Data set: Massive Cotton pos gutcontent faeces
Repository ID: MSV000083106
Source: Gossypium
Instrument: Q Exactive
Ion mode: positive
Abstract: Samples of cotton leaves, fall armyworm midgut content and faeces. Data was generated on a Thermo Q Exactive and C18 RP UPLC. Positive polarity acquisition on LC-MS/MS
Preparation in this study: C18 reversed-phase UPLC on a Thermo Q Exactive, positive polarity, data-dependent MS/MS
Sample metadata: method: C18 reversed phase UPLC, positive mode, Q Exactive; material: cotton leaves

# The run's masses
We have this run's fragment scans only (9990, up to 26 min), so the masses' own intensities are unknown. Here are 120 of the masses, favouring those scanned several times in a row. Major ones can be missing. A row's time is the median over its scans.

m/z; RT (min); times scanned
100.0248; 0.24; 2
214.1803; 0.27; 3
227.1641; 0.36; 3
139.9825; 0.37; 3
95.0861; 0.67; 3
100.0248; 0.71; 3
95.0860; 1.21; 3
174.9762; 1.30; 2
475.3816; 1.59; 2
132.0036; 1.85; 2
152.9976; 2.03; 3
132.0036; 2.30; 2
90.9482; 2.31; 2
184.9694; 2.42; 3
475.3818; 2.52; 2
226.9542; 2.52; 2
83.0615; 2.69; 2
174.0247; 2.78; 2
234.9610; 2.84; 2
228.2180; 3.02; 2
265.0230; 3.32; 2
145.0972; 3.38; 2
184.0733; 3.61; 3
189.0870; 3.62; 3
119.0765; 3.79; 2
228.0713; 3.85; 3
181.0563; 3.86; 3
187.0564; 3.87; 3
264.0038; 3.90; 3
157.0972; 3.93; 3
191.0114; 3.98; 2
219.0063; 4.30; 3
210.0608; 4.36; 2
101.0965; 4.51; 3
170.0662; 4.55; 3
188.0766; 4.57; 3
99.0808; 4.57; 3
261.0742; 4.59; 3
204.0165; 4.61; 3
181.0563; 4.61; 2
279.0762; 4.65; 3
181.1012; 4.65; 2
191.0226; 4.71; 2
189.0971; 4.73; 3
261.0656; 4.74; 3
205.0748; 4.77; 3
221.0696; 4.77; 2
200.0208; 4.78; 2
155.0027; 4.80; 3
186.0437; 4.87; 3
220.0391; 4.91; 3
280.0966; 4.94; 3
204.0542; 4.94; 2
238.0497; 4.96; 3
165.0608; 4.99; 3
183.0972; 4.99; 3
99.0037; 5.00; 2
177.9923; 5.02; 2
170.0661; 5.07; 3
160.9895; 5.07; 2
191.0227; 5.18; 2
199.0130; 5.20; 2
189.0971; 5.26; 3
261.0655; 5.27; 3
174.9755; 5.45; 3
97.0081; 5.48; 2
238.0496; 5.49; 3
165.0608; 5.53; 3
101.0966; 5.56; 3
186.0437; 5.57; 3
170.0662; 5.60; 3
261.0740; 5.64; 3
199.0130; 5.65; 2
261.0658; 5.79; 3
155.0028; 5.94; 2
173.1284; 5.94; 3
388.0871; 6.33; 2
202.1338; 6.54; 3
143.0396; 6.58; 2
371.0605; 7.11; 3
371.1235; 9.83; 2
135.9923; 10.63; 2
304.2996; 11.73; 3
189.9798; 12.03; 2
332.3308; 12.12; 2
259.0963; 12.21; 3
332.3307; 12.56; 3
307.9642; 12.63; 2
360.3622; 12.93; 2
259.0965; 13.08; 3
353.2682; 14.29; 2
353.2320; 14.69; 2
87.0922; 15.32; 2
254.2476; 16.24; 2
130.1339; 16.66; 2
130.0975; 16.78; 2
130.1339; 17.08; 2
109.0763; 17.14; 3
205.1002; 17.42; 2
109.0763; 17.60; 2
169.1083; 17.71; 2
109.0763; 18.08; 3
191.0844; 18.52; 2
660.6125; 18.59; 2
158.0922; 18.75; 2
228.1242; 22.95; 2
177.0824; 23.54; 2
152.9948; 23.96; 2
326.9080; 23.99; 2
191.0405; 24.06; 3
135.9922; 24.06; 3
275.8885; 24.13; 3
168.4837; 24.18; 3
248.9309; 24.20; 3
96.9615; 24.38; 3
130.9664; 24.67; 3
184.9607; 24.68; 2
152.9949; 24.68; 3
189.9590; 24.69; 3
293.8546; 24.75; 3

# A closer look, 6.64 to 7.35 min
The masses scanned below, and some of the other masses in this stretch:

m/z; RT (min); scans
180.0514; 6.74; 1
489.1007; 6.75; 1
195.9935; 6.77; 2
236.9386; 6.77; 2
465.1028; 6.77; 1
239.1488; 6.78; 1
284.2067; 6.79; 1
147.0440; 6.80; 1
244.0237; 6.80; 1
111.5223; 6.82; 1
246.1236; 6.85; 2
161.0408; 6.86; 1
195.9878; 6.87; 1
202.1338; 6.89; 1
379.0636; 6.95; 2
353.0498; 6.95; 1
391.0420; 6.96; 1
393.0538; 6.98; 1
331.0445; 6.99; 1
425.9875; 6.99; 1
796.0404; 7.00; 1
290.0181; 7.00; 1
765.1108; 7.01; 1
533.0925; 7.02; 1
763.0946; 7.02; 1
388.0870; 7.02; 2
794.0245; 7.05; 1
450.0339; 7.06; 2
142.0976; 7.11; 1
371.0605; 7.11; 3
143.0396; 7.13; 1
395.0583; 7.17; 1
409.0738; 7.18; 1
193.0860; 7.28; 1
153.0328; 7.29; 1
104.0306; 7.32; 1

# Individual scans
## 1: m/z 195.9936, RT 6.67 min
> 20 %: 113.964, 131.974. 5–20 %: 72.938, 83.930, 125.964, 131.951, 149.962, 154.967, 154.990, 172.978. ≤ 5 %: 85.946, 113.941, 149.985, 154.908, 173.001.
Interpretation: Reads as inorganic or metal-containing ion.

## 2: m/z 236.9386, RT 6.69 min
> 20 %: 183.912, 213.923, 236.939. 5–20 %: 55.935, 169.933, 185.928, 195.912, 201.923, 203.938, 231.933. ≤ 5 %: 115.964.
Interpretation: Reads as inorganic or metal-containing ion.

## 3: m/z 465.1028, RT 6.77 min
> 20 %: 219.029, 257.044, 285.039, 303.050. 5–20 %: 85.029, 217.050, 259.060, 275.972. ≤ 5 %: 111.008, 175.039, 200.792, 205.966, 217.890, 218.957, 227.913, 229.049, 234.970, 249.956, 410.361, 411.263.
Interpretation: Composition C21H21O12+; not identified further.
Peak assignments:
  303.050 C15H11O7+ (C6H10O5 lost)
  285.039 C15H9O6+ (C6H12O6 lost)
  259.060 C14H11O5+
  257.044 C14H9O5+
  219.029 C11H7O5+
  217.050 C12H9O4+
  175.039 C10H7O3+
  111.008 C5H3O3+
  85.029 C4H5O2+

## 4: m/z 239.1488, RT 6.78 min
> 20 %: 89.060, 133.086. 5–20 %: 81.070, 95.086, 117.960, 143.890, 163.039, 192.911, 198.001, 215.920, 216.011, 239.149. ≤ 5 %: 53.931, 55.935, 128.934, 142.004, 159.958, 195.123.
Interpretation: Composition C10H23O6+; not identified further. Class: Organooxygen compounds. May be an in-source fragment.
Peak assignments:
  239.149 C10H23O6+ (precursor)
  133.086 C6H13O3+ (C4H10O3 lost)
  95.086 C7H11+
  89.060 C4H9O2+ (C6H14O4 lost)
  81.070 C6H9+

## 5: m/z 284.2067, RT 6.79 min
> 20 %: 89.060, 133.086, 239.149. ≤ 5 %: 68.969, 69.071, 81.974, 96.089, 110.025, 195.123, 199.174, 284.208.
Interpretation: Tentatively 3,6,9,12,15-Pentaoxaheptadecan-1-ol, CCOCCOCCOCCOCCOCCO (C12H26O6, [M+NH4]+). Class: Organooxygen compounds.
Ranked candidates for C12H26O6 [M+NH4]+:
  3,6,9,12,15-Pentaoxaheptadecan-1-ol, CCOCCOCCOCCOCCOCCO 53%
  something else 47%
Peak assignments:
  284.208 C12H30NO6+ (precursor)
  239.149 C10H23O6+ (C2H7N lost)
  195.123 C8H19O5+ (C4H11NO lost)
  133.086 C6H13O3+
  89.060 C4H9O2+
  69.071 C5H9+

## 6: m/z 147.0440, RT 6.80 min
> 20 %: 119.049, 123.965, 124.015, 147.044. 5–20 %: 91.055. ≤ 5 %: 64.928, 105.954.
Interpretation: Composition C9H7O2+; not identified further.
Peak assignments:
  147.044 C9H7O2+ (precursor)
  119.049 C8H7O+ (CO lost)
  91.055 C7H7+ (C2O2 lost)

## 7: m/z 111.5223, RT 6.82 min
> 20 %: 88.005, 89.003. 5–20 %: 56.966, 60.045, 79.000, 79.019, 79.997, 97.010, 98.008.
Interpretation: Unassigned.

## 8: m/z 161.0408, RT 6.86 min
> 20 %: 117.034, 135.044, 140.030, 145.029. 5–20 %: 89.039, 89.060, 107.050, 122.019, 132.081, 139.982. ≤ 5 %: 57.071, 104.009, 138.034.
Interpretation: Small ions: 89.060 C4H9O2+, 89.039 C7H5+.

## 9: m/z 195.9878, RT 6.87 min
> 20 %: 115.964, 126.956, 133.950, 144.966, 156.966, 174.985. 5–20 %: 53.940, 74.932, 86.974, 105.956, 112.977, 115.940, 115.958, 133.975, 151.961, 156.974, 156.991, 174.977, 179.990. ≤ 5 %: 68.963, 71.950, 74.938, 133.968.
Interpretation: Reads as inorganic or metal-containing ion.

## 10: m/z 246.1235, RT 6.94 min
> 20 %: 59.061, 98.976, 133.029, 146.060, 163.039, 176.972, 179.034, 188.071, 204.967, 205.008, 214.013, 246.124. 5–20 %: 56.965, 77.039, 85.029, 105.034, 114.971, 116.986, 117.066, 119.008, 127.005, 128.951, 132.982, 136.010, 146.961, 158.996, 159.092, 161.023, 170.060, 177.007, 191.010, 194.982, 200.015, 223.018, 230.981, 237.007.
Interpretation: Ion formula probably C13H16N3O2+.

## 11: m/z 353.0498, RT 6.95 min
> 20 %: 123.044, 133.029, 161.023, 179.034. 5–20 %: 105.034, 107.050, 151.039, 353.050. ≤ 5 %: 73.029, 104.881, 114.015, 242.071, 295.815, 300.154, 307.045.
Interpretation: Ion C15H13O10+, likely [M+H]+ of C15H12O10; structure open. Class: Coumarins and derivatives.
Peak assignments:
  353.050 C15H13O10+ (precursor)
  307.045 C14H11O8+ (CH2O2 lost)
  179.034 C9H7O4+ (C6H6O6 lost)
  161.023 C9H5O3+ (C6H8O7 lost)
  151.039 C8H7O3+
  133.029 C8H5O2+
  123.044 C7H7O2+
  107.050 C7H7O+
  105.034 C7H5O+
  73.029 C3H5O2+

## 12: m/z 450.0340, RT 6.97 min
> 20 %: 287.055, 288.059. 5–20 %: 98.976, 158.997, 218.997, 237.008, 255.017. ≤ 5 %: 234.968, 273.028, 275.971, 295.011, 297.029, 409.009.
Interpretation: Ranked ion formulas (unconfirmed): C12H18N3NaO10PS+ 0.55. If right, neutral C12H18N3O10PS, [M+Na]+. Assuming C12H18N3NaO10PS+: assigned product ions: 409.009 C10H15N2NaO10PS+, 98.976 H3O4S+.

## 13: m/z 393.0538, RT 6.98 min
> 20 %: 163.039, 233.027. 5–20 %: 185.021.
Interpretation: Ranked ion formulas (unconfirmed): C14H14N2NaO10+ 0.14.

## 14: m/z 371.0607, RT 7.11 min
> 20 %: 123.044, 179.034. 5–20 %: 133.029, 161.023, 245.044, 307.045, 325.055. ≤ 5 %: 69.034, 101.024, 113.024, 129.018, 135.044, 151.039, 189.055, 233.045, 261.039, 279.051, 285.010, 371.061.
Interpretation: Composition C15H15O11+; not identified further.
Peak assignments:
  371.061 C15H15O11+ (precursor)
  307.045 C14H11O8+ (CH2O2 + H2O lost)
  245.044 C13H9O5+ (C2H6O6 lost)
  233.045 C12H9O5+ (C3H6O6 lost)
  179.034 C9H7O4+ (C6H8O7 lost)
  161.023 C9H5O3+
  151.039 C8H7O3+
  133.029 C8H5O2+
  123.044 C7H7O2+
  113.024 C5H5O3+
  101.024 C4H5O3+

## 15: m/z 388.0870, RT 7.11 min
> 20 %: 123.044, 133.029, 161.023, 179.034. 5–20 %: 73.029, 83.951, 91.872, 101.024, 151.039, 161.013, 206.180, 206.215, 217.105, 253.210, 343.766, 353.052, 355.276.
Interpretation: Composition C15H18NO11+; not identified further.
Peak assignments:
  353.052 C15H13O10+ (H2O + NH3 lost)
  179.034 C9H7O4+
  161.023 C9H5O3+
  151.039 C8H7O3+
  133.029 C8H5O2+
  123.044 C7H7O2+
  101.024 C4H5O3+
  73.029 C3H5O2+

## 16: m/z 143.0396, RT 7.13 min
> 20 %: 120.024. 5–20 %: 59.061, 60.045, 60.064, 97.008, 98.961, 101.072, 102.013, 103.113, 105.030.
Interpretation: Unknown.

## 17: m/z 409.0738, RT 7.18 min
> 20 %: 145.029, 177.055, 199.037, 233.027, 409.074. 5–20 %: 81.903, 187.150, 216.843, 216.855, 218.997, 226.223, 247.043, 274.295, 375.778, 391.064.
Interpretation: [M+Na]+ of C16H18O11: O-Feruloylgalactaric acid, COc1cc(C=CC(=O)OC(C(=O)O)C(O)C(O)C(O)C(=O)O)ccc1O, or an isomer much like it. Class: Organooxygen compounds.
Ranked candidates for C16H18O11 [M+Na]+:
  O-Feruloylgalactaric acid, COc1cc(C=CC(=O)OC(C(=O)O)C(O)C(O)C(O)C(=O)O)ccc1O 41%
  something else 59%
Peak assignments:
  409.074 C16H18NaO11+ (precursor)
  391.064 C16H16NaO10+ (H2O lost)
  247.043 C7H12NaO8+ (C9H6O3 lost)
  233.027 C6H10NaO8+ (C10H8O3 lost)
  199.037 C10H8NaO3+
  177.055 C10H9O3+
  145.029 C9H5O2+

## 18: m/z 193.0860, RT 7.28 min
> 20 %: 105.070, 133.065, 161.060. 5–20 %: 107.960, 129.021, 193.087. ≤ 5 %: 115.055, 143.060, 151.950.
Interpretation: Composition C11H13O3+; not identified further. Class: Phenols.
Peak assignments:
  193.087 C11H13O3+ (precursor)
  161.060 C10H9O2+ (CH4O lost)
  133.065 C9H9O+ (C2H4O2 lost)
  115.055 C9H7+ (C2H6O3 lost)
  105.070 C8H9+ (C3H4O3 lost)

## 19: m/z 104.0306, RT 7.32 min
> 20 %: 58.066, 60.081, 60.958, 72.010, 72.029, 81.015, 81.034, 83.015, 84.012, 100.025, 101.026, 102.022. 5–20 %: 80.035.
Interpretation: Not annotated.

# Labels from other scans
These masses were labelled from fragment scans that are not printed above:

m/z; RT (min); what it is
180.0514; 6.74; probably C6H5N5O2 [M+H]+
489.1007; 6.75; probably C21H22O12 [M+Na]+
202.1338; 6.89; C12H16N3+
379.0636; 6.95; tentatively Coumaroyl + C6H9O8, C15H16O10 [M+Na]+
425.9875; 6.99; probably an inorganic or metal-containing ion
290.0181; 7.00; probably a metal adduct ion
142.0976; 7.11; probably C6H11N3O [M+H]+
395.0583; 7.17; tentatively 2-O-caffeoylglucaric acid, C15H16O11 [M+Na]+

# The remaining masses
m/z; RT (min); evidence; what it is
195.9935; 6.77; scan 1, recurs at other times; probably an inorganic or metal-containing ion (perhaps background, or a peak's tail)
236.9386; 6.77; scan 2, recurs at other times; probably an inorganic or metal-containing ion (perhaps background, or a peak's tail)
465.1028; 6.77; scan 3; C21H21O12+
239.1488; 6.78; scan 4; C10H23O6+
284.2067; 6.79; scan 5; tentatively 3,6,9,12,15-Pentaoxaheptadecan-1-ol, C12H26O6 [M+NH4]+, usually a lab contaminant
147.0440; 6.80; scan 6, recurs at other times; C9H7O2+ (perhaps background, or a peak's tail)
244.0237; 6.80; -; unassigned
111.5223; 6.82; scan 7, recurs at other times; unassigned (perhaps background, or a peak's tail)
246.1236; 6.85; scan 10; tentatively C13H16N3O2+
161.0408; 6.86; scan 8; unassigned
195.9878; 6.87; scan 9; probably an inorganic or metal-containing ion
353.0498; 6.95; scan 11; probably C15H12O10 [M+H]+
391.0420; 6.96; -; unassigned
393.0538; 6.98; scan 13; unassigned
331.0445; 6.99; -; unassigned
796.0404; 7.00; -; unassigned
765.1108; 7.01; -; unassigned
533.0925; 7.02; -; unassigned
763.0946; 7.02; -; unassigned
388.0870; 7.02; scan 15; C15H18NO11+
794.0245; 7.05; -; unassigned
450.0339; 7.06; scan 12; unassigned
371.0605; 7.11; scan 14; C15H15O11+
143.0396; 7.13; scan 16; unassigned
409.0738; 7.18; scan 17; O-Feruloylgalactaric acid or an isomer, C16H18O11 [M+Na]+
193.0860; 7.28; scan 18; C11H13O3+
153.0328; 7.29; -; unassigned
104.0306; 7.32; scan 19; unassigned